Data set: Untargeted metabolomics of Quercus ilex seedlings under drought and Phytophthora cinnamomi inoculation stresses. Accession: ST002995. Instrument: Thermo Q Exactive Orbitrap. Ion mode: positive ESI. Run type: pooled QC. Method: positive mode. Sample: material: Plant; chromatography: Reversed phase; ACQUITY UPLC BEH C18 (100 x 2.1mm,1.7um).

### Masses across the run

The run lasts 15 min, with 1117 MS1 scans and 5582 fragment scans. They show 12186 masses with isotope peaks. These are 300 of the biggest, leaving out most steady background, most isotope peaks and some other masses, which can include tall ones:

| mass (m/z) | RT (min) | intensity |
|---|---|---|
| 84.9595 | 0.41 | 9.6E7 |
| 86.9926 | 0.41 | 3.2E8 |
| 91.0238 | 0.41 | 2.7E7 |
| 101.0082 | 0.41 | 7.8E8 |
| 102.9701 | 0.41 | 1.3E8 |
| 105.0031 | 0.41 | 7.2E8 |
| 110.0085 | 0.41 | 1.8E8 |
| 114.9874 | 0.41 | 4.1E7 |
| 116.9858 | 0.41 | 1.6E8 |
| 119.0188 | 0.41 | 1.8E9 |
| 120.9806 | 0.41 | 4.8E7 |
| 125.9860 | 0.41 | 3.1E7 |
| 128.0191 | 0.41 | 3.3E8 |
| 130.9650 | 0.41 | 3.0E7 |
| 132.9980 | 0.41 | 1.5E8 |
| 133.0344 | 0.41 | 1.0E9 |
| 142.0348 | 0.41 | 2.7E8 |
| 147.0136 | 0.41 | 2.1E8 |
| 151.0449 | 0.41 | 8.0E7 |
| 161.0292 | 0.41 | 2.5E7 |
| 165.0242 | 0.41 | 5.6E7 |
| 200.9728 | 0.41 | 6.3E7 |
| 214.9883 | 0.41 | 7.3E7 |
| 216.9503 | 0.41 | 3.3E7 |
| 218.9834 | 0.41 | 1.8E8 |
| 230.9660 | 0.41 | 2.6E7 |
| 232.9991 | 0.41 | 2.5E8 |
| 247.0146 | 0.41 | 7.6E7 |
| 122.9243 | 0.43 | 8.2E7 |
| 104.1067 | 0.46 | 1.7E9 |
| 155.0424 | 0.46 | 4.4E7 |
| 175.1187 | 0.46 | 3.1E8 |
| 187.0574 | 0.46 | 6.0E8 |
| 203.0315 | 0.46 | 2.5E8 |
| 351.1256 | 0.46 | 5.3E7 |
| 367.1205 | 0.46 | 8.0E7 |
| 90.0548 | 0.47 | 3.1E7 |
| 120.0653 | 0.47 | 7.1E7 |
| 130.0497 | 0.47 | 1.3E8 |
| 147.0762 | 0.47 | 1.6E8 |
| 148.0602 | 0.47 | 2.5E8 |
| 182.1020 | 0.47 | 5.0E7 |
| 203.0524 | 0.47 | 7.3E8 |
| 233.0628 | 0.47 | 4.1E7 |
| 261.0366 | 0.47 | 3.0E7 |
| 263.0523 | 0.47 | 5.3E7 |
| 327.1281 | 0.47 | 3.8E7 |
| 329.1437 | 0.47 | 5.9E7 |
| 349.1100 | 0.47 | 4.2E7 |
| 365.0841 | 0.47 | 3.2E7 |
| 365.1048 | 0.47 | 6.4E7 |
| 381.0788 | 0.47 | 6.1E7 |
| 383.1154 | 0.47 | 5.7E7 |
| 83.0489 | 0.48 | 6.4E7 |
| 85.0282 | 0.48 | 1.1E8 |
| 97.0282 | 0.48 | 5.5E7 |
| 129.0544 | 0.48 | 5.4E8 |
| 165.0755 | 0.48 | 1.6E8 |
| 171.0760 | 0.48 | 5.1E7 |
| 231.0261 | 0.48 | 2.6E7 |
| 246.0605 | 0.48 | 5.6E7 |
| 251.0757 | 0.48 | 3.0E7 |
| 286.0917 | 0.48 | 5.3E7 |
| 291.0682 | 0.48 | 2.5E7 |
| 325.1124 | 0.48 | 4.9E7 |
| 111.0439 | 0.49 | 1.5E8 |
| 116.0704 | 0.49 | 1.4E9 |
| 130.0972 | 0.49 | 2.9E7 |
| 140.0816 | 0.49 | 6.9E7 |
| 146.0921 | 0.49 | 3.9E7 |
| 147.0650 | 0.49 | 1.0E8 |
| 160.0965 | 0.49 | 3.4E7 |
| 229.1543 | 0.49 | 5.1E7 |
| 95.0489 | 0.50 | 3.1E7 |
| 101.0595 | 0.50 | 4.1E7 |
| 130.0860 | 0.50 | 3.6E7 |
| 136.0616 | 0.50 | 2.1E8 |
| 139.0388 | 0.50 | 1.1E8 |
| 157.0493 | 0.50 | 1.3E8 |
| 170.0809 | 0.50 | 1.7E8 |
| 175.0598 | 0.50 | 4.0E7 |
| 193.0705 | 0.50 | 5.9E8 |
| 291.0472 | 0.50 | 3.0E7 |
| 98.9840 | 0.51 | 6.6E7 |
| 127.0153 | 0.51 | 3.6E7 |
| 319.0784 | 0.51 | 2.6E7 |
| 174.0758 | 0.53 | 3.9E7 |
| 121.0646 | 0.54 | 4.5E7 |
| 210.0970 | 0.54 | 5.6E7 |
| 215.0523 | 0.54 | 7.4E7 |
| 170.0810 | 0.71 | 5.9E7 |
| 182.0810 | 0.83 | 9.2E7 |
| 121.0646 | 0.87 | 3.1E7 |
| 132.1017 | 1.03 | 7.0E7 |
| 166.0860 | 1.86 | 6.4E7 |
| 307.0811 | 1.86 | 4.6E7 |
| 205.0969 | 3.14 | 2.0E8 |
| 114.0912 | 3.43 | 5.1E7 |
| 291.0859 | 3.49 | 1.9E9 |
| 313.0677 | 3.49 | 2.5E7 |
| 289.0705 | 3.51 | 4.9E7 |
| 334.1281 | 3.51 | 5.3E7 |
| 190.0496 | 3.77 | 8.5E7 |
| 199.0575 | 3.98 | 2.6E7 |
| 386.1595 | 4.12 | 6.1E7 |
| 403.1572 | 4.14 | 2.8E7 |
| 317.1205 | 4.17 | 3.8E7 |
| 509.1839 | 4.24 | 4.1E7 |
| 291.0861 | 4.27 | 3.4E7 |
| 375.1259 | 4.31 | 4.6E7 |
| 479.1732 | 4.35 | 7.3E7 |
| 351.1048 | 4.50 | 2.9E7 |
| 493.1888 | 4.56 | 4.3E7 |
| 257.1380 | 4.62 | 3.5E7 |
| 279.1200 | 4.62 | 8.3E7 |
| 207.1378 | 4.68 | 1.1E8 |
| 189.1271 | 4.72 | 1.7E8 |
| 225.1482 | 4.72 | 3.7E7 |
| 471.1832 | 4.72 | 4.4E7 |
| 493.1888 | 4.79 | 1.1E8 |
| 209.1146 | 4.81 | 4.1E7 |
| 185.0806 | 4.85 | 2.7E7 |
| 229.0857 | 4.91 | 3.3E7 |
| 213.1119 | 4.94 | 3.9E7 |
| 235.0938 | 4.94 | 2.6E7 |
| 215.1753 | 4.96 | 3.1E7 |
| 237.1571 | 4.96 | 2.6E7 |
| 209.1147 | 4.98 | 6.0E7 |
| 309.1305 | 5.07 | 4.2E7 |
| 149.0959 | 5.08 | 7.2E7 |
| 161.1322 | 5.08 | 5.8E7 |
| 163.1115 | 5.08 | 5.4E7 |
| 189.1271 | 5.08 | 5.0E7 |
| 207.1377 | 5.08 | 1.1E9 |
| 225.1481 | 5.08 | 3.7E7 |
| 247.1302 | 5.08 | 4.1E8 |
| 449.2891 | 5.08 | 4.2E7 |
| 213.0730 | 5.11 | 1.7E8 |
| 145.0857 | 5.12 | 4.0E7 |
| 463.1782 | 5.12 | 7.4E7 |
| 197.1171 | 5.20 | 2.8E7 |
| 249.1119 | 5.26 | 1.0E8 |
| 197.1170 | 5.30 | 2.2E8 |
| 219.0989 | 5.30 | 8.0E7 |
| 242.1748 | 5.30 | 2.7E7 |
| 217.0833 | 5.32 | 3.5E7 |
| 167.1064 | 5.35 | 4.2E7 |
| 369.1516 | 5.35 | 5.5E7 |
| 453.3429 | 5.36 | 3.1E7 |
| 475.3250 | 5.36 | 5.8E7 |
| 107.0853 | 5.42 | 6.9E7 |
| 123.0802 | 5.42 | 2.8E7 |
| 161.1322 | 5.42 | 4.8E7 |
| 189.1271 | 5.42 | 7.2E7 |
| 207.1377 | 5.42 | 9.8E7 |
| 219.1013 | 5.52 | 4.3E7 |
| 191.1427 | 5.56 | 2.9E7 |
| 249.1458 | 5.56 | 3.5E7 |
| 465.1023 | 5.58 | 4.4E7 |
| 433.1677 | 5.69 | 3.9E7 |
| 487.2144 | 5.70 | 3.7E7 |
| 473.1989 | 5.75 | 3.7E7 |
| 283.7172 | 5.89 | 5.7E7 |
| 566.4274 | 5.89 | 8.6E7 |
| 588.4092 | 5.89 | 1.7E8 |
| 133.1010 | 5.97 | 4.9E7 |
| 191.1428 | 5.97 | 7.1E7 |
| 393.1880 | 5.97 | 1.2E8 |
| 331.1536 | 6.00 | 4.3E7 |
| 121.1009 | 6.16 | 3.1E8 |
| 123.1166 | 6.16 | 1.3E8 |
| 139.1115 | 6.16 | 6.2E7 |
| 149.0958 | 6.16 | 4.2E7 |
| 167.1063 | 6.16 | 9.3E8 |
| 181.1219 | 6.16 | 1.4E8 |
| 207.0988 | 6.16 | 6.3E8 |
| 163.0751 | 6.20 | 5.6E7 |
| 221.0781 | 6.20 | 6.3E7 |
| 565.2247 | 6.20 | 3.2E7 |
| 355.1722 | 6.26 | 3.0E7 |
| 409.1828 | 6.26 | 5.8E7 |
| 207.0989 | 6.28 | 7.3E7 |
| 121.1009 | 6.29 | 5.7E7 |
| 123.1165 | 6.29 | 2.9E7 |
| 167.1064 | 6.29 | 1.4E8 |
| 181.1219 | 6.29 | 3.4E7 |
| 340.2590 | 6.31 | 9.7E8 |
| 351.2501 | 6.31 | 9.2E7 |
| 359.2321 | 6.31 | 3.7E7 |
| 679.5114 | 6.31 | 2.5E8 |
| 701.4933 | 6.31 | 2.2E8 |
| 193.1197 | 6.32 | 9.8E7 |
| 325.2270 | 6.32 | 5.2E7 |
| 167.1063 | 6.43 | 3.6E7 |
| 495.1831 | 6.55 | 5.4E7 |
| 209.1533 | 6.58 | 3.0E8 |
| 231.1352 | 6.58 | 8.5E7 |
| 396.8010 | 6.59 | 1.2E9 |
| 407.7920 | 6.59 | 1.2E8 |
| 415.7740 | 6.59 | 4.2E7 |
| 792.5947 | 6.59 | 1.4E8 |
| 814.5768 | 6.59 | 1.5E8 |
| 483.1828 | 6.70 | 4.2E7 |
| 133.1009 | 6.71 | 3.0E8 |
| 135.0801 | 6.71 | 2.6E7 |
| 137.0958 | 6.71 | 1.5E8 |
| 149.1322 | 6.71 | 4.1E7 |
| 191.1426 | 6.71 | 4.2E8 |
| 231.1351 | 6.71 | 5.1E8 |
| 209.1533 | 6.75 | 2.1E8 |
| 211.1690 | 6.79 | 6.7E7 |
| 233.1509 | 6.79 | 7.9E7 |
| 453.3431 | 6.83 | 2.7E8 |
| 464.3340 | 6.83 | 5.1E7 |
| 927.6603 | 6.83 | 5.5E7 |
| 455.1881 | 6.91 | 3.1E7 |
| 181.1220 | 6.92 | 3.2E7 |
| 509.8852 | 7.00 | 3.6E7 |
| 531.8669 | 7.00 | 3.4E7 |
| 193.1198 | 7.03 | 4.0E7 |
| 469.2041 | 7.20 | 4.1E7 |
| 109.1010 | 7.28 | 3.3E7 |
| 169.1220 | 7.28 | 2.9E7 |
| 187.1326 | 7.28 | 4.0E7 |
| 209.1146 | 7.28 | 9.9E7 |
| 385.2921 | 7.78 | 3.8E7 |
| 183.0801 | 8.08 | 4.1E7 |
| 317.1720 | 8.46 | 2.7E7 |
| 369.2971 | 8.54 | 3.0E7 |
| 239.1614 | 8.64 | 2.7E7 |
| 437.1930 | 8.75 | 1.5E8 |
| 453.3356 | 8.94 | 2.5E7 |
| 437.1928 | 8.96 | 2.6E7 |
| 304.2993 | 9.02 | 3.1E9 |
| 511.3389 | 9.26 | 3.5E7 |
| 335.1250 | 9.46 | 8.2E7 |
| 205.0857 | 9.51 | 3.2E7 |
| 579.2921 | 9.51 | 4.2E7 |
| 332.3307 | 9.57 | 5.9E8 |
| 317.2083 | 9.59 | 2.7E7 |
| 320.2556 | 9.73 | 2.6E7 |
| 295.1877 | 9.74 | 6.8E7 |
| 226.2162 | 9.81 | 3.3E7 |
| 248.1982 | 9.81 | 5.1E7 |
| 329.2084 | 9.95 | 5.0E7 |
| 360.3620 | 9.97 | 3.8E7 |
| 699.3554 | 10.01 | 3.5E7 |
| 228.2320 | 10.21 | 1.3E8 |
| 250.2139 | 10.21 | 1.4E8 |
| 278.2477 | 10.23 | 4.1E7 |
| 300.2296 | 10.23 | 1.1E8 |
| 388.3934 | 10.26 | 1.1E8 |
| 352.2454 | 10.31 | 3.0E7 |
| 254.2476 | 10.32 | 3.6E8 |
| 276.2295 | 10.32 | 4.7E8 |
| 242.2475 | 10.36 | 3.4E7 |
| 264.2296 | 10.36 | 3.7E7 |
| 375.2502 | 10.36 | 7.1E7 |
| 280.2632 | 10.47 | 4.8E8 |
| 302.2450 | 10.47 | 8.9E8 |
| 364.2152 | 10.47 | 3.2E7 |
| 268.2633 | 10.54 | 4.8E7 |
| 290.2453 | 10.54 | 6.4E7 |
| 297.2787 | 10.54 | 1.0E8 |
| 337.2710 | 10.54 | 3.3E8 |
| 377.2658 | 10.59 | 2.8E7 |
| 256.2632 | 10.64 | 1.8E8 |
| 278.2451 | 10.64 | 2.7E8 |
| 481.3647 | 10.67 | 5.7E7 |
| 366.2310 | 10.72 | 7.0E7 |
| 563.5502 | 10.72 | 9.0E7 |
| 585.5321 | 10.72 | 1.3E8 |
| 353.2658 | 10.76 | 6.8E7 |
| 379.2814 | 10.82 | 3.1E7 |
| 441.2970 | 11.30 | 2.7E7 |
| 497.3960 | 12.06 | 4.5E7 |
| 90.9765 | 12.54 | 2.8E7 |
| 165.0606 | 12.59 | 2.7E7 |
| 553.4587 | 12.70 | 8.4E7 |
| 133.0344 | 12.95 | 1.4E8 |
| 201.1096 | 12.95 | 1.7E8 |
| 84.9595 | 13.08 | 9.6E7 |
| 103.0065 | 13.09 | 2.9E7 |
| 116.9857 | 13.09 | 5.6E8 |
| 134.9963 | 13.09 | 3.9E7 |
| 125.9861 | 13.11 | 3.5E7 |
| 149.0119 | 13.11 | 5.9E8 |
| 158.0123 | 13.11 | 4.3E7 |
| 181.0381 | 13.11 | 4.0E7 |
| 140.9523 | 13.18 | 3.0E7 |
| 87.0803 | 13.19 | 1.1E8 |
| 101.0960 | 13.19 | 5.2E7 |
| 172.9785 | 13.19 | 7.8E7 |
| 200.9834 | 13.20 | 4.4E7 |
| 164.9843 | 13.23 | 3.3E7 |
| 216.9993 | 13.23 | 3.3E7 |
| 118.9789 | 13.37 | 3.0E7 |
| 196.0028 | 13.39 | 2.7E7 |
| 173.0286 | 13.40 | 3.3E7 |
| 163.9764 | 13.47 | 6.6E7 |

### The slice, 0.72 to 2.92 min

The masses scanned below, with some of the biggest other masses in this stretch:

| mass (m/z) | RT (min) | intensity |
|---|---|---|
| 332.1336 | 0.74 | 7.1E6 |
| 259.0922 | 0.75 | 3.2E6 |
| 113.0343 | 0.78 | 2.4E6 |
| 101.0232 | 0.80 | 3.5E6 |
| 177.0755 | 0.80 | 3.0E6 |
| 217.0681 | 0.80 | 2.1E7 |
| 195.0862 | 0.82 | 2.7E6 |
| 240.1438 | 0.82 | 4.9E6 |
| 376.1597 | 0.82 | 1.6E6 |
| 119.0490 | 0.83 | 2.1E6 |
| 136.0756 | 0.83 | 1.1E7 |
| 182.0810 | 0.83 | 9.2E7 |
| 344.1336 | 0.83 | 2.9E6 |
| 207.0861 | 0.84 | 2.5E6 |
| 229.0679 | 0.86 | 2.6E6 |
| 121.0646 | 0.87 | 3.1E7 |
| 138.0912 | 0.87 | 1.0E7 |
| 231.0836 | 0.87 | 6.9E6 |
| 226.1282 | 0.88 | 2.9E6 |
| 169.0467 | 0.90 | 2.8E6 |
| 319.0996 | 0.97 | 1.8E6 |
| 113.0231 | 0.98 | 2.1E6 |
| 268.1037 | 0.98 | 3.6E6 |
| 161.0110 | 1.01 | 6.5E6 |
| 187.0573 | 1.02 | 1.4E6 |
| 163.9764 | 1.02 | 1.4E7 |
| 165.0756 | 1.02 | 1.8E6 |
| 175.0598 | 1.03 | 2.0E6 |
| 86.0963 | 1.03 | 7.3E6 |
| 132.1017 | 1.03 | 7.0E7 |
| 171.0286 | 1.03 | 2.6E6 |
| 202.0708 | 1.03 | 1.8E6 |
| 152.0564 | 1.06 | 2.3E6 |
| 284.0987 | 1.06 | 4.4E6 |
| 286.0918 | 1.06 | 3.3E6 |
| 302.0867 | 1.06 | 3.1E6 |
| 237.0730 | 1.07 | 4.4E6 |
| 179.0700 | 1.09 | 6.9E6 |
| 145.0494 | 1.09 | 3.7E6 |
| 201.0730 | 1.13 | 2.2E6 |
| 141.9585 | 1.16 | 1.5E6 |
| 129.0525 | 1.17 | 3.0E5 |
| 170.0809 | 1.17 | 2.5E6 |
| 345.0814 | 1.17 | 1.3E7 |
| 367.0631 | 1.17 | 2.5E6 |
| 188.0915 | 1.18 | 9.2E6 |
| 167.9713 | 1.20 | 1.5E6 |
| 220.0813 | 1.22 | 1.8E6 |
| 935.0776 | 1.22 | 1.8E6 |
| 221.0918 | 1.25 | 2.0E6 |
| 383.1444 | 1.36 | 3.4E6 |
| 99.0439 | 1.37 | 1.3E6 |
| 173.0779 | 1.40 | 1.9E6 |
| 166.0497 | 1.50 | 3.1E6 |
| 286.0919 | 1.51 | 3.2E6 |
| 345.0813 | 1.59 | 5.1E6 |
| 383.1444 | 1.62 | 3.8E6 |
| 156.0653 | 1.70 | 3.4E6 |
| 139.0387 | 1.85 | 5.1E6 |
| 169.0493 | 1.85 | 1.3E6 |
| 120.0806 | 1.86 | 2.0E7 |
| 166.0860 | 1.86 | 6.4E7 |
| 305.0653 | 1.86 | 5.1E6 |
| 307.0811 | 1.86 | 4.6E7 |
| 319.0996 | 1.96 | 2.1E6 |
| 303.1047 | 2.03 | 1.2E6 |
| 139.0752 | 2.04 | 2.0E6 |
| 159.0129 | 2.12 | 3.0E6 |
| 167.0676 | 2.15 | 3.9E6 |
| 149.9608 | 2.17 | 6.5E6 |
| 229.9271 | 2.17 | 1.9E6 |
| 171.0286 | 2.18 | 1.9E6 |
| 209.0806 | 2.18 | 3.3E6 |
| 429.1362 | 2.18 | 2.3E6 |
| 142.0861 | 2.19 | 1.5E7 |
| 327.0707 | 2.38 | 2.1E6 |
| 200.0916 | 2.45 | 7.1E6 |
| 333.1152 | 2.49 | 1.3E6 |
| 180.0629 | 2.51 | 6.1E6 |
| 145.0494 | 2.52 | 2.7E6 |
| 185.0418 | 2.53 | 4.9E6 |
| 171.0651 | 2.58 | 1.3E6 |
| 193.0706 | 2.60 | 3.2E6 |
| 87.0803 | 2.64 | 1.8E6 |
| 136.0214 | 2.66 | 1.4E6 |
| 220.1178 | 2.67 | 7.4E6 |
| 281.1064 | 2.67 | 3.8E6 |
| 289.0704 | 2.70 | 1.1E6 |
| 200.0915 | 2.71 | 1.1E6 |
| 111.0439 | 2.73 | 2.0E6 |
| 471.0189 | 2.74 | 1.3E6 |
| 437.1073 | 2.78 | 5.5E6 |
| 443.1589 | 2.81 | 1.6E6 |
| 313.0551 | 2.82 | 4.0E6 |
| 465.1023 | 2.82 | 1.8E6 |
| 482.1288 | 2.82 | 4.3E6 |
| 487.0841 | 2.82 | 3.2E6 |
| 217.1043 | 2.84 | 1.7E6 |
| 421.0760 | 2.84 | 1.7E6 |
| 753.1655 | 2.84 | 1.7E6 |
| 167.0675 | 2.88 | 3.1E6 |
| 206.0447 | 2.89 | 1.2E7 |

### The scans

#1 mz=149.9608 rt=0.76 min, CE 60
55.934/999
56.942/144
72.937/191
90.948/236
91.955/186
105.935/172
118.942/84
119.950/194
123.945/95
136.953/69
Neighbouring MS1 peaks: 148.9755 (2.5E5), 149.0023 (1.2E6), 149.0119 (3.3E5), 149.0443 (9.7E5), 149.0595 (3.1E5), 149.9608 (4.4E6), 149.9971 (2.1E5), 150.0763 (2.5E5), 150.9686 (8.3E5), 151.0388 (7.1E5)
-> Reads as inorganic or metal-containing ion. Estimated probability 0.80.

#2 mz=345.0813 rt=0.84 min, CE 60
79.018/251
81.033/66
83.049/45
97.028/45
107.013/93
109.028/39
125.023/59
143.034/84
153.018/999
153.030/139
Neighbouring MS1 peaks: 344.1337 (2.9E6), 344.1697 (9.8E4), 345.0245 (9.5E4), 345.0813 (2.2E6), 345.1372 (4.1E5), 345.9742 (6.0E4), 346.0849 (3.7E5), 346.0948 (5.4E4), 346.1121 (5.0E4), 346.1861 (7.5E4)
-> Composition C14H17O10+; not identified further. Estimated probability 1.00. Likely class: Organooxygen compounds.
Annotated peaks: 79.018: C5H3O+ | 81.033: C5H5O+ | 83.049: C5H7O+ | 97.028: C5H5O2+ | 125.023: C6H5O3+ | 143.034: C6H7O4+ | 153.018: C7H5O4+ loss of C7H12O6

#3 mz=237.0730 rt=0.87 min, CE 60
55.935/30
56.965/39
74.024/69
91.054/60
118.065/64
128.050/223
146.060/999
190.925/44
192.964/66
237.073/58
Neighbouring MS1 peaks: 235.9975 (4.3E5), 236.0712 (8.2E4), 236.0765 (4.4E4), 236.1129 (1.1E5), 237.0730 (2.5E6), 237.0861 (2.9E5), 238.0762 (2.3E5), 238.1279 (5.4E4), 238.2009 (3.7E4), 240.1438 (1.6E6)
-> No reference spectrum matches. Formula: undetermined. Small ions: 128.050 C9H6N+, 118.065 C8H8N+, 91.054 C7H7+, 74.024 C2H4NO2+.

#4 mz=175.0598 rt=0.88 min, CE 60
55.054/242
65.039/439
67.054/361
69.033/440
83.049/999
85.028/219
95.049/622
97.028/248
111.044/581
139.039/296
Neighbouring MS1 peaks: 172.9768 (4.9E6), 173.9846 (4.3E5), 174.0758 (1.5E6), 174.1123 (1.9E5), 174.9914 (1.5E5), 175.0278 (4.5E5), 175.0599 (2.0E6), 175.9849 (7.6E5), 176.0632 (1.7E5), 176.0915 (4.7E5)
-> Precursor ion composition C7H11O5+; no structure assigned.
Annotated peaks: 55.054: C4H7+ loss of C3H4O5 | 65.039: C5H5+ loss of C2H6O5 | 67.054: C5H7+ loss of C2H4O5 | 69.033: C4H5O+ loss of C3H6O4 | 83.049: C5H7O+ loss of C2H4O4 | 85.028: C4H5O2+ loss of C3H6O3 | 95.049: C6H7O+ loss of CH4O4 | 97.028: C5H5O2+ loss of C2H6O3 | 111.044: C6H7O2+ loss of CH2O2 + H2O | 139.039: C7H7O3+ loss of 2 H2O

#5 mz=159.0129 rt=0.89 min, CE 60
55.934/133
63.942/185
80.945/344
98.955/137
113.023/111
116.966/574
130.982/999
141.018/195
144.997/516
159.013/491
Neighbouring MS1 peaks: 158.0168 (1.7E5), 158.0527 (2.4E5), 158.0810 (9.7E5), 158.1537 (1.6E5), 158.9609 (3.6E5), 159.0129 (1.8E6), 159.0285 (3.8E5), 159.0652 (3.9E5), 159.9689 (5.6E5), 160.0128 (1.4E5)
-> Reads as inorganic or metal-containing ion. Estimated probability 0.80. The spectrum may be mixed.

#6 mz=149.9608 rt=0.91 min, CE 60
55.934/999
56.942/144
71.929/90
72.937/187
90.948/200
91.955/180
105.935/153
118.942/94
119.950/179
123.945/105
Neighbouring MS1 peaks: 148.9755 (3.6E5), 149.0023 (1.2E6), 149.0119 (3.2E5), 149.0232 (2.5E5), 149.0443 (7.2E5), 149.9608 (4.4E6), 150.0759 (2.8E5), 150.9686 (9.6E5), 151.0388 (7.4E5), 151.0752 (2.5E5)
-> Reads as inorganic or metal-containing ion. Estimated probability 0.80.

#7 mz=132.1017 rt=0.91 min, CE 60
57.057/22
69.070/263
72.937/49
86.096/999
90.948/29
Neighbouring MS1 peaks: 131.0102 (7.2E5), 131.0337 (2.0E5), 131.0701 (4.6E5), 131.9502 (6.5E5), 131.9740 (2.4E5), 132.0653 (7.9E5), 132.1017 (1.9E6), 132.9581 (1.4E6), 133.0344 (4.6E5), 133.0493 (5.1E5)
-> Tentatively Isoleucine, CCC(C)C(N)C(=O)O or a related isomer (C6H13NO2, [M+H]+). Estimated probability 0.60. Likely class: Carboxylic acids and derivatives.
Annotated peaks: 69.070: C5H9+ loss of CH5NO2 | 86.096: C5H12N+ loss of CH2O2

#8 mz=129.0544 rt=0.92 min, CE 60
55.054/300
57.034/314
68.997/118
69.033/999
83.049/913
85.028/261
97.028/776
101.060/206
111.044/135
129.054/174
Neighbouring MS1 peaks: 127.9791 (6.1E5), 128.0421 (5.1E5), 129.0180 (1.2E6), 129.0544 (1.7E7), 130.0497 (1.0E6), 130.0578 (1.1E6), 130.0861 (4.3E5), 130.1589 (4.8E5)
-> Composition C6H9O3+; not identified further. May be an in-source fragment. Estimated probability 1.00.
Annotated peaks: 55.054: C4H7+ loss of C2H2O3 | 57.034: C3H5O+ loss of C3H4O2 | 68.997: C3HO2+ loss of C3H8O | 69.033: C4H5O+ loss of C2H4O2 | 83.049: C5H7O+ loss of CH2O2 | 85.028: C4H5O2+ loss of C2H4O | 97.028: C5H5O2+ loss of CH4O | 101.060: C5H9O2+ loss of CO | 111.044: C6H7O2+ loss of H2O | 129.054: C6H9O3+ (precursor)

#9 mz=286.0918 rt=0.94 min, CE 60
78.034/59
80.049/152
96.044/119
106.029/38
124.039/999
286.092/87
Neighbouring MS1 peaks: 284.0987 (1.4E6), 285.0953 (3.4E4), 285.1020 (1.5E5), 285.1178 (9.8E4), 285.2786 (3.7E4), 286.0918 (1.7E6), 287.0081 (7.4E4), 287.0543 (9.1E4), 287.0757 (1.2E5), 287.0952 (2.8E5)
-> Composition C12H16NO7+; not identified further. Estimated probability 1.00. Likely class: Pyridines and derivatives.
Annotated peaks: 78.034: C5H4N+ | 80.049: C5H6N+ | 96.044: C5H6NO+ loss of C7H10O6 | 124.039: C6H6NO2+ loss of C6H10O5 | 286.092: C12H16NO7+ (precursor)

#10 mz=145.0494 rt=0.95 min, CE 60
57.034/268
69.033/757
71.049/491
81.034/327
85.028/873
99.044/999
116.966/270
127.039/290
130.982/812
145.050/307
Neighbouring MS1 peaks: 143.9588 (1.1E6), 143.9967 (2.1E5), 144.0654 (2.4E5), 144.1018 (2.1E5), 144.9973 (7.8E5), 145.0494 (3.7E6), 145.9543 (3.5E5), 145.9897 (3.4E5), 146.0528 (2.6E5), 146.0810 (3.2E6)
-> Composition C6H9O4+; not identified further. Estimated probability 1.00.
Annotated peaks: 57.034: C3H5O+ loss of C3H4O3 | 69.033: C4H5O+ loss of C2H4O3 | 71.049: C4H7O+ loss of C2H2O3 | 81.034: C5H5O+ loss of CH2O2 + H2O | 85.028: C4H5O2+ loss of C2H4O2 | 99.044: C5H7O2+ loss of CH2O2 | 127.039: C6H7O3+ loss of H2O | 145.050: C6H9O4+ (precursor)

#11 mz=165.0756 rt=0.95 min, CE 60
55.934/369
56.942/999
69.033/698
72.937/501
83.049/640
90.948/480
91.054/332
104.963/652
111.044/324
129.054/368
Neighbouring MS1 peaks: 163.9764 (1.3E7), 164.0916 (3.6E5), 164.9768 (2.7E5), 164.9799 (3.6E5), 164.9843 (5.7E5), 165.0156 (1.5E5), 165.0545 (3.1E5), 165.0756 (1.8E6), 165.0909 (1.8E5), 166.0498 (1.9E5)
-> Ion C6H13O5+, likely [M+H]+ of C6H12O5; structure open. Much of the strong signal is not assigned to this ion. The spectrum may be mixed.

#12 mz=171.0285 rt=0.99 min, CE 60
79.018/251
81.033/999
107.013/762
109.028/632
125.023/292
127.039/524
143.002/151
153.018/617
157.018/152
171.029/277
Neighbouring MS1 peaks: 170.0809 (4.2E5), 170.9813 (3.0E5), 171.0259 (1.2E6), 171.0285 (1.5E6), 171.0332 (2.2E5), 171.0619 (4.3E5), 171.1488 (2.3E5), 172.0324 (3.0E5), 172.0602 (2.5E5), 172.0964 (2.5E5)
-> [M+H]+ of C7H6O5; probably Gallic acid, O=C(O)c1cc(O)c(O)c(O)c1 or a near isomer. Estimated probability 0.85. The spectrum may be mixed.
Annotated peaks: 79.018: C5H3O+ loss of C2H4O4 | 81.033: C5H5O+ loss of C2H2O4 | 109.028: C6H5O2+ loss of CH2O3 | 125.023: C6H5O3+ loss of CH2O2 | 127.039: C6H7O3+ loss of CO2 | 153.018: C7H5O4+ loss of H2O | 171.029: C7H7O5+ (precursor)
Structure candidates for C7H6O5 [M+H]+, most likely first: Gallic acid, O=C(O)c1cc(O)c(O)c(O)c1 (0.48) | none of these (0.52)

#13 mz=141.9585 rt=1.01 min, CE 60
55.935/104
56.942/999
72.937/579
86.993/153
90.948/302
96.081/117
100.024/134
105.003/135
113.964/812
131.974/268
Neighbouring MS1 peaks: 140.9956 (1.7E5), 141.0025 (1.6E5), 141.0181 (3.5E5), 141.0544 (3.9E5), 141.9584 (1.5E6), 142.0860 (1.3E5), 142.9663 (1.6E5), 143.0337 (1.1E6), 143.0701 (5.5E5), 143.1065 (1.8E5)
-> Reads as inorganic or metal-containing ion. Estimated probability 0.80.

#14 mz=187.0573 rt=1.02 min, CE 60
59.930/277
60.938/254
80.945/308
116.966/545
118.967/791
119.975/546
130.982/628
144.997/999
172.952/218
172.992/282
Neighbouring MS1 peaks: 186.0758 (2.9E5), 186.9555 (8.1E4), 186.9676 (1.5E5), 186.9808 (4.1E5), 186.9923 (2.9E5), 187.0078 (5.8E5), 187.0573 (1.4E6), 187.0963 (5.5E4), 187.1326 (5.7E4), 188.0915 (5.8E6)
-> Composition C6H12NaO5+; not identified further. Another ion of the same compound would help confirm this. Much of the strong signal is not assigned to this ion. The spectrum may be mixed.

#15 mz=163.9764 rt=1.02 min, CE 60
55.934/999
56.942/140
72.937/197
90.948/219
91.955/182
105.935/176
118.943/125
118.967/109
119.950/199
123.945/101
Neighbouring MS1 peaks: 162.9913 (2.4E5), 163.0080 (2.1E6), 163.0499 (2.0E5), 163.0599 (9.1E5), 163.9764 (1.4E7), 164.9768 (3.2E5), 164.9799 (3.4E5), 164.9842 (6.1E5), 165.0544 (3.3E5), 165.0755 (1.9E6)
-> Reads as inorganic or metal-containing ion. Estimated probability 0.80.

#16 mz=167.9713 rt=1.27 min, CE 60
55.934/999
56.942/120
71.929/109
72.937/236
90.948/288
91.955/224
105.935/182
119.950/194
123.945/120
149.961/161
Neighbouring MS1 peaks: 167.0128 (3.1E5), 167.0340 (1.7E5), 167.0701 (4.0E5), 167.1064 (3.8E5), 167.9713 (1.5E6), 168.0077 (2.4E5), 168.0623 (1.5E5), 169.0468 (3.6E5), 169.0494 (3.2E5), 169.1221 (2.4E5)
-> Reads as inorganic or metal-containing ion. Estimated probability 0.80.

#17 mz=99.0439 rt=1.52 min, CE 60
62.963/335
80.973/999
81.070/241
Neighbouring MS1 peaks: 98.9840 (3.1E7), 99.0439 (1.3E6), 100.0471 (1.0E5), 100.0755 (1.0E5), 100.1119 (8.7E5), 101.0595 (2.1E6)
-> Best ion formula, uncertain: C5H7O2+. The spectrum may be mixed.

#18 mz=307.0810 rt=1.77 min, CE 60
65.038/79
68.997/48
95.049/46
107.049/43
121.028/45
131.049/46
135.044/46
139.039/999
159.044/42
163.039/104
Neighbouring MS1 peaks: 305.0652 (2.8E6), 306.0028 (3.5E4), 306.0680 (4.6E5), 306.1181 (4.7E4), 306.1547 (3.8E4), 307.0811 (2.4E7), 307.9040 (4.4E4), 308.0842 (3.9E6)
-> C15H14O7, [M+H]+: Epigallocatechin or an isomer (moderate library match). Oc1cc(O)c2c(c1)OC(c1cc(O)c(O)c(O)c1)C(O)C2.
Annotated peaks: 95.049: C6H7O+ | 135.044: C8H7O2+ loss of C7H8O5 | 139.039: C7H7O3+ loss of C8H8O4 | 159.044: C10H7O2+ loss of C5H8O5 | 163.039: C9H7O3+ loss of C6H8O4

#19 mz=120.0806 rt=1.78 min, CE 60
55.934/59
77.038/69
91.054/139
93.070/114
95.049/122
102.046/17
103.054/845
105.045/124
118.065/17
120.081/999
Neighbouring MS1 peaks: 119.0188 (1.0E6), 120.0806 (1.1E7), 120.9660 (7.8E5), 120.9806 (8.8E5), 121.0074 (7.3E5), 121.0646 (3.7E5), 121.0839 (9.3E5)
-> Composition C8H10N+; not identified further. May be an in-source fragment. Estimated probability 1.00.
Annotated peaks: 77.038: C6H5+ loss of C2H5N | 91.054: C7H7+ loss of CH3N | 93.070: C7H9+ loss of HCN | 103.054: C8H7+ loss of NH3 | 120.081: C8H10N+ (precursor)

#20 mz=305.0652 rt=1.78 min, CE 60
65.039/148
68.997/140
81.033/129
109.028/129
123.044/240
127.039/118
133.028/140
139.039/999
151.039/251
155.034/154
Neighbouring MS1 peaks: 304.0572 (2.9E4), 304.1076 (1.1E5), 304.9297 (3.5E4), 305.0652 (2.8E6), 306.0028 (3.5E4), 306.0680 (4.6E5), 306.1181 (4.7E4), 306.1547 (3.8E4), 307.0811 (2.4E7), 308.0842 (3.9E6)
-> Ion C15H13O7+, likely [M+H]+ of C15H12O7; structure open. Estimated probability 0.93.
Annotated peaks: 65.039: C5H5+ | 68.997: C3HO2+ | 81.033: C5H5O+ | 109.028: C6H5O2+ loss of C9H8O5 | 123.044: C7H7O2+ loss of C8H6O5 | 127.039: C6H7O3+ loss of C9H6O4 | 133.028: C8H5O2+ loss of C7H8O5 | 139.039: C7H7O3+ loss of C8H6O4 | 151.039: C8H7O3+ loss of C7H6O4 | 155.034: C7H7O4+ loss of C8H6O3

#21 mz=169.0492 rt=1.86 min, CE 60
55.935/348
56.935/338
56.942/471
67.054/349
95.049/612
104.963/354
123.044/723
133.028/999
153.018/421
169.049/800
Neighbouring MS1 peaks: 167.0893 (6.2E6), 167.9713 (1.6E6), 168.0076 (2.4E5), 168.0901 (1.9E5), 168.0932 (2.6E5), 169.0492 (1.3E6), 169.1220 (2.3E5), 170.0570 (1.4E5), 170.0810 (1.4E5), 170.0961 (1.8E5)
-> Ion C8H9O4+, likely [M+H]+ of C8H8O4; structure open. Estimated probability 0.92.
Annotated peaks: 67.054: C5H7+ loss of C3H2O4 | 95.049: C6H7O+ loss of C2H2O3 | 123.044: C7H7O2+ loss of CH2O2 | 133.028: C8H5O2+ loss of 2 H2O | 153.018: C7H5O4+ loss of CH4 | 169.049: C8H9O4+ (precursor)

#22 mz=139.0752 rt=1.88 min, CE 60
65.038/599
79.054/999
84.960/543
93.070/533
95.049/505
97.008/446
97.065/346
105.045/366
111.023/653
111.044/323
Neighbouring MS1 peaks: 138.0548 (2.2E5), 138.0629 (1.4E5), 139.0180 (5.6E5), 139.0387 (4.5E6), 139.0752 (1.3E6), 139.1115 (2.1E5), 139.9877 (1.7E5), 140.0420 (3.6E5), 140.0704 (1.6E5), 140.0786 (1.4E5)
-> Composition C8H11O2+; not identified further. Estimated probability 1.00.
Annotated peaks: 65.038: C5H5+ loss of C3H6O2 | 79.054: C6H7+ loss of C2H4O2 | 93.070: C7H9+ loss of CH2O2 | 95.049: C6H7O+ loss of C2H4O | 97.065: C6H9O+ loss of C2H2O | 111.044: C6H7O2+ loss of C2H4

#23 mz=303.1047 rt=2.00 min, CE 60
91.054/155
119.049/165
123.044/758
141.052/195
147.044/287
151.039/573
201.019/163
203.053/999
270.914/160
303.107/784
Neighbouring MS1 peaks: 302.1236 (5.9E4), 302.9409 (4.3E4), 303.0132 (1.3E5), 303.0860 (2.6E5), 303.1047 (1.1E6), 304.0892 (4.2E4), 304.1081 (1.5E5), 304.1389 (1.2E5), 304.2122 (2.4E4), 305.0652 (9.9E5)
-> Ion C11H20NaO8+, likely [M+Na]+ of C11H20O8; structure open. A better scan would help confirm this. Estimated probability 0.91.
Annotated peaks: 91.054: C7H7+ | 119.049: C8H7O+ | 123.044: C7H7O2+ | 141.052: C5H10NaO3+ loss of C6H10O5 | 147.044: C9H7O2+ | 151.039: C8H7O3+ | 203.053: C6H12NaO6+ loss of C5H8O2 | 303.107: C11H20NaO8+ (precursor)

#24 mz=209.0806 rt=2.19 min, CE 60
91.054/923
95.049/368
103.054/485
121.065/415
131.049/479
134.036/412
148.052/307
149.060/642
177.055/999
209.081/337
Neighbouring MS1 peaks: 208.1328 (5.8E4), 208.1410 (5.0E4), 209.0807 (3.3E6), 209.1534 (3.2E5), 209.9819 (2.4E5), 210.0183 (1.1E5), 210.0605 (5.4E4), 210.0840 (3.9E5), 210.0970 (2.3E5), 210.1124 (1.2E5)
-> Composition C11H13O4+; not identified further. Estimated probability 1.00.
Annotated peaks: 91.054: C7H7+ loss of C4H6O4 | 95.049: C6H7O+ loss of C5H6O3 | 103.054: C8H7+ loss of C3H6O4 | 121.065: C8H9O+ loss of C3H4O3 | 131.049: C9H7O+ loss of C2H6O3 | 134.036: C8H6O2+• | 148.052: C9H8O2+• | 149.060: C9H9O2+ loss of C2H4O2 | 177.055: C10H9O3+ loss of CH4O | 209.081: C11H13O4+ (precursor)

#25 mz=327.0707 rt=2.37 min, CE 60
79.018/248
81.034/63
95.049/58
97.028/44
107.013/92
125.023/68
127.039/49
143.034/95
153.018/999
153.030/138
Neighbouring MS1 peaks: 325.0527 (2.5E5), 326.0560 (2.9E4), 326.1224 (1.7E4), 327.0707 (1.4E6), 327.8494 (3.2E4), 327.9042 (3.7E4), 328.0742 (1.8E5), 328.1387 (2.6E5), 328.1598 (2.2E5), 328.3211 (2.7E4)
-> Ion C14H15O9+, likely [M+H]+ of C14H14O9; structure open. Estimated probability 0.75.
Annotated peaks: 79.018: C5H3O+ | 81.034: C5H5O+ | 95.049: C6H7O+ | 97.028: C5H5O2+ | 125.023: C6H5O3+ | 127.039: C6H7O3+ | 143.034: C6H7O4+ loss of C8H8O5 | 153.018: C7H5O4+ loss of C7H10O5
Structure candidates, most likely first: 3-Galloylshikimic acid, O=C(O)C1=CC(OC(=O)c2cc(O)c(O)c(O)c2)C(O)C(O)C1 as [M+H]+ (0.12) | Theogallin, O=C(OC1CC(O)(C(=O)O)CC(O)C1O)c1cc(O)c(O)c(O)c1 as [M+H-H2O]+ (0.08) | O=C(O)C1=CC(O)C(OC(=O)c2cc(O)c(O)c(O)c2)C(O)C1 as [M+H]+ (0.03) | none of these (0.77)

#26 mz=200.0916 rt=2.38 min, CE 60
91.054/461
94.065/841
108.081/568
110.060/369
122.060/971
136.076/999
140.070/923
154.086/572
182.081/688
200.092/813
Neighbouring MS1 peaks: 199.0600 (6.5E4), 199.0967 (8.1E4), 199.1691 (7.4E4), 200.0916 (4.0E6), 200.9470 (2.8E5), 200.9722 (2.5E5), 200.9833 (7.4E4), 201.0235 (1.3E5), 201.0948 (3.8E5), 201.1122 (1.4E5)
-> Composition C9H14NO4+; not identified further. Estimated probability 1.00.
Annotated peaks: 91.054: C7H7+ loss of C2H7NO4 | 94.065: C6H8N+ loss of C3H6O4 | 108.081: C7H10N+ loss of C2H4O4 | 110.060: C6H8NO+ loss of C3H6O3 | 122.060: C7H8NO+ loss of C2H6O3 | 136.076: C8H10NO+ loss of CH2O2 + H2O | 140.070: C7H10NO2+ loss of C2H4O2 | 154.086: C8H12NO2+ loss of CH2O2 | 182.081: C9H12NO3+ loss of H2O | 200.092: C9H14NO4+ (precursor)

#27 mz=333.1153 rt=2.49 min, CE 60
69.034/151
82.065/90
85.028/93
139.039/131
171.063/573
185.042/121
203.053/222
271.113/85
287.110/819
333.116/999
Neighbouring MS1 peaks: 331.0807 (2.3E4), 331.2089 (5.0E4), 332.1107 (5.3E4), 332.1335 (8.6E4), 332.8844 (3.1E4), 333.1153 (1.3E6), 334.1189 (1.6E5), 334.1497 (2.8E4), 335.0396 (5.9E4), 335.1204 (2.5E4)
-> Ion C12H22NaO9+, likely [M+Na]+ of C12H22O9; structure open. Estimated probability 0.95.
Annotated peaks: 69.034: C4H5O+ | 85.028: C4H5O2+ | 139.039: C7H7O3+ | 171.063: C6H12NaO4+ loss of C6H10O5 | 185.042: C6H10NaO5+ loss of C6H12O4 | 203.053: C6H12NaO6+ loss of C6H10O3 | 287.110: C11H20NaO7+ loss of CH2O2 | 333.116: C12H22NaO9+ (precursor)

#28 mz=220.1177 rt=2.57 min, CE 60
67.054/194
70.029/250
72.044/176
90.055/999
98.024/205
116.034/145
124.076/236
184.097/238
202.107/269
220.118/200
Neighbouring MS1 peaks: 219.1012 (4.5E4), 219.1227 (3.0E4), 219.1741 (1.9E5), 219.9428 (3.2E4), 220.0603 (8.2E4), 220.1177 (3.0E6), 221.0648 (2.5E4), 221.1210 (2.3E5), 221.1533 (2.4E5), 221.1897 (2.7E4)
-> Putatively pantothenic acid (C9H17NO5, [M+H]+): CC(C)(CO)C(O)C(=O)NCCC(=O)O.
Annotated peaks: 67.054: C5H7+ loss of C4H11NO5 | 70.029: C3H4NO+ loss of C6H14O4 | 72.044: C3H6NO+ loss of C6H12O4 | 90.055: C3H8NO2+ loss of C6H10O3 | 98.024: C4H4NO2+ | 116.034: C4H6NO3+ loss of C5H12O2 | 124.076: C7H10NO+ | 184.097: C9H14NO3+ loss of 2 H2O | 202.107: C9H16NO4+ loss of H2O | 220.118: C9H18NO5+ (precursor)

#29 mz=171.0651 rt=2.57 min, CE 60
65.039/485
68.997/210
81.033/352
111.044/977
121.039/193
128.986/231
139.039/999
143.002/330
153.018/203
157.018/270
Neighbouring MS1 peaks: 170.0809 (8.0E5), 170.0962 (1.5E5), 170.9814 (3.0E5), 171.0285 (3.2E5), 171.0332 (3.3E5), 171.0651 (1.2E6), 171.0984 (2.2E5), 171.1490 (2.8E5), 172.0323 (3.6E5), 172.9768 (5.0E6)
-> Ion C8H11O4+, likely [M+H]+ of C8H10O4; structure open. A better scan would help confirm this. Estimated probability 0.92. The spectrum may be mixed.
Annotated peaks: 65.039: C5H5+ loss of C3H6O4 | 68.997: C3HO2+ loss of C5H10O2 | 81.033: C5H5O+ loss of C3H6O3 | 111.044: C6H7O2+ loss of C2H4O2 | 139.039: C7H7O3+ loss of CH4O

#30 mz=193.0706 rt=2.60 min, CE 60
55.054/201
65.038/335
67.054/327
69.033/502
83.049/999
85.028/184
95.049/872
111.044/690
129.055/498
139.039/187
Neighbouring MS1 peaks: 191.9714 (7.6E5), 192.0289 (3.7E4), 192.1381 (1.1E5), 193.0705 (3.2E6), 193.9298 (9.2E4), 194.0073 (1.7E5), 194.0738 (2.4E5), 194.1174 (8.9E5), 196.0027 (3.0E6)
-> [M+H]+, C7H12O6, O=C(O)C1(O)CC(O)C(O)C(O)C1, Quinic acid [level 2].
Annotated peaks: 55.054: C4H7+ loss of C3H6O6 | 65.038: C5H5+ | 67.054: C5H7+ loss of C2H6O6 | 69.033: C4H5O+ loss of C3H8O5 | 83.049: C5H7O+ loss of C2H6O5 | 85.028: C4H5O2+ loss of C3H8O4 | 95.049: C6H7O+ | 111.044: C6H7O2+ | 129.055: C6H9O3+ loss of CH2O2 + H2O | 139.039: C7H7O3+ loss of 3 H2O

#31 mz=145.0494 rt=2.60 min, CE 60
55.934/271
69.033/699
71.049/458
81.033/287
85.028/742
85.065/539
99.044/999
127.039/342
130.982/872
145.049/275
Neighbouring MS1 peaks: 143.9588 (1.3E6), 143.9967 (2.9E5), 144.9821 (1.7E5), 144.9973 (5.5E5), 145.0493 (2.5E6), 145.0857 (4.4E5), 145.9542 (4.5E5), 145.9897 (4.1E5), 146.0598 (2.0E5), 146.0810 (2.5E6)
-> Composition C6H9O4+; not identified further. Estimated probability 1.00.
Annotated peaks: 69.033: C4H5O+ loss of C2H4O3 | 71.049: C4H7O+ loss of C2H2O3 | 81.033: C5H5O+ loss of CH2O2 + H2O | 85.028: C4H5O2+ loss of C2H4O2 | 99.044: C5H7O2+ loss of CH2O2 | 127.039: C6H7O3+ loss of H2O | 145.049: C6H9O4+ (precursor)

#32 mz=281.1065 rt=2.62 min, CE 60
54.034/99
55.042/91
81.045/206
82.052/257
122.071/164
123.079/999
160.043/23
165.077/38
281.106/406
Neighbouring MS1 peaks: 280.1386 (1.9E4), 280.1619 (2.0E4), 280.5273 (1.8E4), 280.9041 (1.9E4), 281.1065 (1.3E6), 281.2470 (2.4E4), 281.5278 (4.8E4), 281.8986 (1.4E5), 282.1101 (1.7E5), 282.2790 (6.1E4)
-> Ion C12H17N4O2S+, likely [M+H]+ of C12H16N4O2S; structure open. Estimated probability 0.73.
Annotated peaks: 54.034: C3H4N+ | 81.045: C4H5N2+ | 122.071: C6H8N3+ loss of C6H9NO2S | 123.079: C6H9N3+• | 281.106: C12H17N4O2S+ (precursor)
Structure candidates for C12H16N4O2S [M+H]+, most likely first: Cc1ncc(Cn2c(C)c(CCO)sc2=O)c(N)n1 (0.50) | none of these (0.50)

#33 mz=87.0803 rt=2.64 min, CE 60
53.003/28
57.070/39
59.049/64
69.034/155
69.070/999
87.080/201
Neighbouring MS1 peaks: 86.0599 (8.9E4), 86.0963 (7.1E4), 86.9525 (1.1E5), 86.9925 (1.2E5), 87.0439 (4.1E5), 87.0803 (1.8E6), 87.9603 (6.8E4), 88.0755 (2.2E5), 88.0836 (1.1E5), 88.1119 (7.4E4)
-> Ion C5H11O+, likely [M+H]+ of C5H10O; structure open. Estimated probability 0.99.
Annotated peaks: 59.049: C3H7O+ loss of C2H4 | 69.070: C5H9+ loss of H2O | 87.080: C5H11O+ (precursor)
Structure candidates for C5H10O [M+H]+, most likely first: Cyclopentanol, OC1CCCC1 (0.25) | 2-Methyltetrahydrofuran, CC1CCCO1 (0.05) | Isoprenol, C=C(C)CCO (0.04) | Tetrahydropyran, C1CCOCC1 (0.03) | none of these (0.63)

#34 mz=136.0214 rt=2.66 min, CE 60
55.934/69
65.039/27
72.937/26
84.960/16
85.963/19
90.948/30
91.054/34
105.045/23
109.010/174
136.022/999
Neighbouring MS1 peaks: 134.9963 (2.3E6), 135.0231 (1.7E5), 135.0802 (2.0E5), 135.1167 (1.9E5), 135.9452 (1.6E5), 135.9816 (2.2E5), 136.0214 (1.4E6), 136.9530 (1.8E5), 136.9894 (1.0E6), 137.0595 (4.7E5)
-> Composition C7H6NS+; not identified further. Estimated probability 0.98.
Annotated peaks: 65.039: C5H5+ loss of C2HNS | 109.010: C6H5S+ loss of HCN | 136.022: C7H6NS+ (precursor)

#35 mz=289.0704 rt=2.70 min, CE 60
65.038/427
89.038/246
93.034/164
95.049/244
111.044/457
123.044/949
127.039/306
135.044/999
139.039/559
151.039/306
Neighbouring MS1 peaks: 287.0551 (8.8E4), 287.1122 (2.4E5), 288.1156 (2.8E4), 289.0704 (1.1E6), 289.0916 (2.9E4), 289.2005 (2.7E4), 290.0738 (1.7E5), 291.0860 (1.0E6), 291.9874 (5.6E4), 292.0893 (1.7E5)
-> Ion C15H13O6+, likely [M+H]+ of C15H12O6; structure open. Estimated probability 0.93.
Annotated peaks: 65.038: C5H5+ | 89.038: C7H5+ | 93.034: C6H5O+ loss of C9H8O5 | 95.049: C6H7O+ loss of C9H6O5 | 111.044: C6H7O2+ loss of C9H6O4 | 123.044: C7H7O2+ loss of C8H6O4 | 127.039: C6H7O3+ loss of C9H6O3 | 135.044: C8H7O2+ loss of C7H6O4 | 139.039: C7H7O3+ loss of C8H6O3 | 151.039: C8H7O3+ loss of C7H6O3
Structure candidates for C15H12O6 [M+H]+, most likely first: 2-(3,4-dihydroxyphenyl)-2H-chromene-3,5,7-triol, OC1=Cc2c(O)cc(O)cc2OC1c1ccc(O)c(O)c1 (0.12) | Oc1ccc2c(c1)OC1c3c(O)cc(O)cc3OC2C1O (0.06) | 2-(2,6-dihydroxyphenyl)-5,7-dihydroxy-4H-chromen-3-one, O=C1Cc2c(O)cc(O)cc2OC1c1c(O)cccc1O (0.05) | none of these (0.77)

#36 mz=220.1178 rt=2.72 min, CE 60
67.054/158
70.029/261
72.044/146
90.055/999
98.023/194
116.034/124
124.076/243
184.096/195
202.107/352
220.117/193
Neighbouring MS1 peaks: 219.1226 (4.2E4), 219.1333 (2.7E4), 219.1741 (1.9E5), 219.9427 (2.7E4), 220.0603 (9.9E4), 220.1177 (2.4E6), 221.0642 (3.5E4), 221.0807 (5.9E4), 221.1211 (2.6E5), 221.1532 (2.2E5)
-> [M+H]+, C9H17NO5, CC(C)(CO)C(O)C(=O)NCCC(=O)O, pantothenic acid [level 2].
Annotated peaks: 67.054: C5H7+ loss of C4H11NO5 | 70.029: C3H4NO+ loss of C6H14O4 | 72.044: C3H6NO+ loss of C6H12O4 | 90.055: C3H8NO2+ loss of C6H10O3 | 98.023: C4H4NO2+ | 116.034: C4H6NO3+ loss of C5H12O2 | 124.076: C7H10NO+ | 184.096: C9H14NO3+ loss of 2 H2O | 202.107: C9H16NO4+ loss of H2O | 220.117: C9H18NO5+ (precursor)

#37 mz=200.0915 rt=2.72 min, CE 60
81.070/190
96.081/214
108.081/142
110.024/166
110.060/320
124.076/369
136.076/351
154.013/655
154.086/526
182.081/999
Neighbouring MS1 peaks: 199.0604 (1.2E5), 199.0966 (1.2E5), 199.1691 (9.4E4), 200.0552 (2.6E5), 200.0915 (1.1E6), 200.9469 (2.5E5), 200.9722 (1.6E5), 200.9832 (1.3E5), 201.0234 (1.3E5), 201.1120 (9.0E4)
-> Ion C9H14NO4+, likely [M+H]+ of C9H13NO4; structure open. Estimated probability 0.78.
Annotated peaks: 81.070: C6H9+ loss of C3H5NO4 | 96.081: C6H10N+ loss of C3H4O4 | 108.081: C7H10N+ loss of C2H4O4 | 110.024: C5H4NO2+ loss of C4H10O2 | 110.060: C6H8NO+ loss of C3H6O3 | 124.076: C7H10NO+ loss of C2H4O3 | 136.076: C8H10NO+ loss of CH2O2 + H2O | 154.086: C8H12NO2+ loss of CH2O2 | 182.081: C9H12NO3+ loss of H2O

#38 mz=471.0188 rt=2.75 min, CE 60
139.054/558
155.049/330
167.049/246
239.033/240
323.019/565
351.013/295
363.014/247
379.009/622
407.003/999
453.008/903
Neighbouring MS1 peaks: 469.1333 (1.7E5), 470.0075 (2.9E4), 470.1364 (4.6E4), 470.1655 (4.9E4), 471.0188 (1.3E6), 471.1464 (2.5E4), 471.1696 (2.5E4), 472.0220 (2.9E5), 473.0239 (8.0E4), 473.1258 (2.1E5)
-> Ion C21H11O13+, likely [M+H]+ of C21H10O13; structure open. Estimated probability 0.94.
Structure candidates for C21H10O13 [M+H]+, most likely first: Flavogallonic acid, O=C(O)c1cc(O)c(O)c(O)c1-c1c(O)c(O)c2oc(=O)c3cc(O)c(O)c4oc(=O)c1c2c43 (0.37) | O=C(O)c1c2c(cc3oc(=O)c4c(O)c(O)c(O)c(O)c4c13)oc(=O)c1cc(O)c(O)c(O)c12 (in silico) (0.03) | none of these (0.60)

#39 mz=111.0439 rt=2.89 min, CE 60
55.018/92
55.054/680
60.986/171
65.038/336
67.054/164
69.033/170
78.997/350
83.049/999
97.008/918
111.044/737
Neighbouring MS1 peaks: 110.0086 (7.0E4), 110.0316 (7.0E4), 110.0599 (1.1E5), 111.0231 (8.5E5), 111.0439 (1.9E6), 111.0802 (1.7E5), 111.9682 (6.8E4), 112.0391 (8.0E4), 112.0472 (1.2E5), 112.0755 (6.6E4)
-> Composition C6H7O2+; not identified further. May be an in-source fragment. Estimated probability 1.00.
Annotated peaks: 55.018: C3H3O+ loss of C3H4O | 55.054: C4H7+ loss of C2O2 | 65.038: C5H5+ loss of CH2O2 | 67.054: C5H7+ loss of CO2 | 69.033: C4H5O+ loss of C2H2O | 83.049: C5H7O+ loss of CO | 111.044: C6H7O2+ (precursor)

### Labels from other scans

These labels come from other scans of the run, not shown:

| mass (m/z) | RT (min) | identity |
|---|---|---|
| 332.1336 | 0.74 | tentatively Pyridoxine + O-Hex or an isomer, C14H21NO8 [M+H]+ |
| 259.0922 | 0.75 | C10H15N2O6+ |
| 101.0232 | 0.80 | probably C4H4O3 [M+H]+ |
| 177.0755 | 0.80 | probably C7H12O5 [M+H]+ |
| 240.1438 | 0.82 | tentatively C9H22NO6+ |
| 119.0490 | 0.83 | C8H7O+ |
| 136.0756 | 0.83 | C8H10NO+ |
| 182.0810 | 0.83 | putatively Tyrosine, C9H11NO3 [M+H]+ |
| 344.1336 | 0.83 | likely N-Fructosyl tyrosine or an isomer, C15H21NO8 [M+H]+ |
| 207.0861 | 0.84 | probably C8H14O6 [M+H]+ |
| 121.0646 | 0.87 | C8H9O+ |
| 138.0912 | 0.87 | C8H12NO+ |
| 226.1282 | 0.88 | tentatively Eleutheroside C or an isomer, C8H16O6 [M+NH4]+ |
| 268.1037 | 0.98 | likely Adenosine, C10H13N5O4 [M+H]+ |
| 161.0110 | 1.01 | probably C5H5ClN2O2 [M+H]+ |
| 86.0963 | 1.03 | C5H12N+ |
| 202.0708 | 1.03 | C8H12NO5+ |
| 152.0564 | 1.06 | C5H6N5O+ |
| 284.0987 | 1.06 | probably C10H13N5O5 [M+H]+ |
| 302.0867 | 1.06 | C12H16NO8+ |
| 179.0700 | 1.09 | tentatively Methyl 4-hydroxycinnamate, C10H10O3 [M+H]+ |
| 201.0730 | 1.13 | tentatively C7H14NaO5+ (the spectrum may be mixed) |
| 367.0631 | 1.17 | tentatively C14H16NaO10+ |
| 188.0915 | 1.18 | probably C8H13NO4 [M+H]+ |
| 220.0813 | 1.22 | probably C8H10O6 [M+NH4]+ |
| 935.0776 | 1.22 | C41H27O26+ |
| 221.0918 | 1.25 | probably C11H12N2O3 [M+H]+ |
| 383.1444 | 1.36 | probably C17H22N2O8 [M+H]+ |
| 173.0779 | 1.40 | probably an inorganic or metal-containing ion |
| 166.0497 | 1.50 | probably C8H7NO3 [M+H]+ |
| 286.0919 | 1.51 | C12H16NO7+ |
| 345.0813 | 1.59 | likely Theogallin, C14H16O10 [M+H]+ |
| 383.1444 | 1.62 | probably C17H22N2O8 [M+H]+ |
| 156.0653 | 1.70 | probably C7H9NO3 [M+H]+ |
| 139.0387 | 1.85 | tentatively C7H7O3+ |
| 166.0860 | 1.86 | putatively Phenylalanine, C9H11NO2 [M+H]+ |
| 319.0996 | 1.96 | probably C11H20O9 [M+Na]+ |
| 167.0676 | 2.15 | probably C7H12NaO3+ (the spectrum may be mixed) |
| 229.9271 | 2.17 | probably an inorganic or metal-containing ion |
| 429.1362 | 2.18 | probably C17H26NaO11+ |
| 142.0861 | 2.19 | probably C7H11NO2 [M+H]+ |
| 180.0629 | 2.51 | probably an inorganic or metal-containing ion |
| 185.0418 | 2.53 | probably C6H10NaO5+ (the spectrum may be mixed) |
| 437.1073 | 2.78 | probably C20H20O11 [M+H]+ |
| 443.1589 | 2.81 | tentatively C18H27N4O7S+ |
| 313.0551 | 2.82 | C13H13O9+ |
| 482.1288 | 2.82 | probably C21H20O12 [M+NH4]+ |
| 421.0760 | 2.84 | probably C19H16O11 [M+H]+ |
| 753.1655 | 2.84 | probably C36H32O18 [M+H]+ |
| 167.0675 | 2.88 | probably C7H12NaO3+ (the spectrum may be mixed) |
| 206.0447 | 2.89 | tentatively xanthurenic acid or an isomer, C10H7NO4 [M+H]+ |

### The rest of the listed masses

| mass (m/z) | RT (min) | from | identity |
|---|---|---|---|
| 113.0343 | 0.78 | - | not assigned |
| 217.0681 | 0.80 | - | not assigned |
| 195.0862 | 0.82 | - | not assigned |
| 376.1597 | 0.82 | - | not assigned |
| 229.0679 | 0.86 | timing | probably [M+Na]+ of the molecule that gives 207.0861 (C8H14O6) |
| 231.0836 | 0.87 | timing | probably [M+Na]+ of the molecule that gives 226.1282 (tentatively Eleutheroside C or an isomer) |
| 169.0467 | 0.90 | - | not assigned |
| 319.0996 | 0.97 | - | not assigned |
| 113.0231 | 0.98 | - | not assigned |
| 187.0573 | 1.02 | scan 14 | probably C6H12NaO5+ (the spectrum may be mixed) |
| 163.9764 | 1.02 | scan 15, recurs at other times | probably an inorganic or metal-containing ion (perhaps background, or a peak's tail) |
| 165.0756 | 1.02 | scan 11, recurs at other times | probably C6H12O5 [M+H]+ (the spectrum may be mixed) (perhaps background, or a peak's tail) |
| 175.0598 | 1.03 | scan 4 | C7H11O5+ |
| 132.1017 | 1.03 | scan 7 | tentatively Isoleucine or an isomer, C6H13NO2 [M+H]+ |
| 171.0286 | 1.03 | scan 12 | likely Gallic acid or an isomer, C7H6O5 [M+H]+ (the spectrum may be mixed) |
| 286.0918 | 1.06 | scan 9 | C12H16NO7+ |
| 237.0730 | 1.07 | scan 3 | not assigned |
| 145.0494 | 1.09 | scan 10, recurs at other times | C6H9O4+ (perhaps background, or a peak's tail) |
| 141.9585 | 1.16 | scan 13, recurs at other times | probably an inorganic or metal-containing ion (perhaps background, or a peak's tail) |
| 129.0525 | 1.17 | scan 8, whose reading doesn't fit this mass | not assigned |
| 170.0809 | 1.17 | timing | probably [M+H-H2O]+ of the molecule that gives 188.0915 (C8H13NO4) |
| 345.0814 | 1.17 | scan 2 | C14H17O10+ |
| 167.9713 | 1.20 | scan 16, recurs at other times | probably an inorganic or metal-containing ion (perhaps background, or a peak's tail) |
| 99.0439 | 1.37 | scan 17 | tentatively C5H7O2+ (the spectrum may be mixed) |
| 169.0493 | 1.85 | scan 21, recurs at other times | probably C8H8O4 [M+H]+ (perhaps background, or a peak's tail) |
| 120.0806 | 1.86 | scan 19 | C8H10N+ |
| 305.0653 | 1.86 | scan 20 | probably C15H12O7 [M+H]+ |
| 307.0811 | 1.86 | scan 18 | tentatively Epigallocatechin or an isomer, C15H14O7 [M+H]+ |
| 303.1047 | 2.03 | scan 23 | probably C11H20O8 [M+Na]+ |
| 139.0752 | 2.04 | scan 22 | C8H11O2+ |
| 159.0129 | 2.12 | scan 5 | probably an inorganic or metal-containing ion |
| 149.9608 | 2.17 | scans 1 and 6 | probably an inorganic or metal-containing ion |
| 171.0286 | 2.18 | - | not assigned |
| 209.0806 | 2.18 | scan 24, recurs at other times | C11H13O4+ (perhaps background, or a peak's tail) |
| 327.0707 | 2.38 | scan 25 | probably C14H14O9 [M+H]+ |
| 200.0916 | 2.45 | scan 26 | C9H14NO4+ |
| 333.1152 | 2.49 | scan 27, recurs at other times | probably C12H22O9 [M+Na]+ (perhaps background, or a peak's tail) |
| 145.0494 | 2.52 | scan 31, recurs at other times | C6H9O4+ (perhaps background, or a peak's tail) |
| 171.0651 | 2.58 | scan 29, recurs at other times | probably C8H10O4 [M+H]+ (the spectrum may be mixed) (perhaps background, or a peak's tail) |
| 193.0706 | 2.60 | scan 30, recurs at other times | putatively Quinic acid, C7H12O6 [M+H]+ (perhaps background, or a peak's tail) |
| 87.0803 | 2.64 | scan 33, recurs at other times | probably C5H10O [M+H]+ (perhaps background, or a peak's tail) |
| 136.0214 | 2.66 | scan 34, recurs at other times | C7H6NS+ (perhaps background, or a peak's tail) |
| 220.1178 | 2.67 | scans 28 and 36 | putatively pantothenic acid, C9H17NO5 [M+H]+ |
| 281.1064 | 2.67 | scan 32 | probably C12H16N4O2S [M+H]+ |
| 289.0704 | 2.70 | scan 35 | probably C15H12O6 [M+H]+ |
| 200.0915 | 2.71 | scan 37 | probably C9H13NO4 [M+H]+ |
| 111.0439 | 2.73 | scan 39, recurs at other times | C6H7O2+ (perhaps background, or a peak's tail) |
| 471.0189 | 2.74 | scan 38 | probably C21H10O13 [M+H]+ |
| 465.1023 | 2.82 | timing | probably [M+H]+ of the molecule that gives 482.1288 (C21H20O12) |
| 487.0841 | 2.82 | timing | probably [M+Na]+ of the molecule that gives 482.1288 (C21H20O12) |
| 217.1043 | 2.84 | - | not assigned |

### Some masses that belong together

- At 0.84 min, 2 masses probably come from one molecule, C8H14O6: 207.0861 [M+H]+ and 229.0679 [M+Na]+.
- At 0.88 min, 2 masses probably come from one molecule, tentatively Eleutheroside C or an isomer (C8H16O6): 226.1282 [M+NH4]+ and 231.0836 [M+Na]+.
- At 1.18 min, 2 masses probably come from one molecule, C8H13NO4: 188.0915 [M+H]+ and 170.0809 [M+H-H2O]+.
- At 2.82 min, 3 masses probably come from one molecule, C21H20O12: 482.1288 [M+NH4]+, 465.1023 [M+H]+ and 487.0841 [M+Na]+.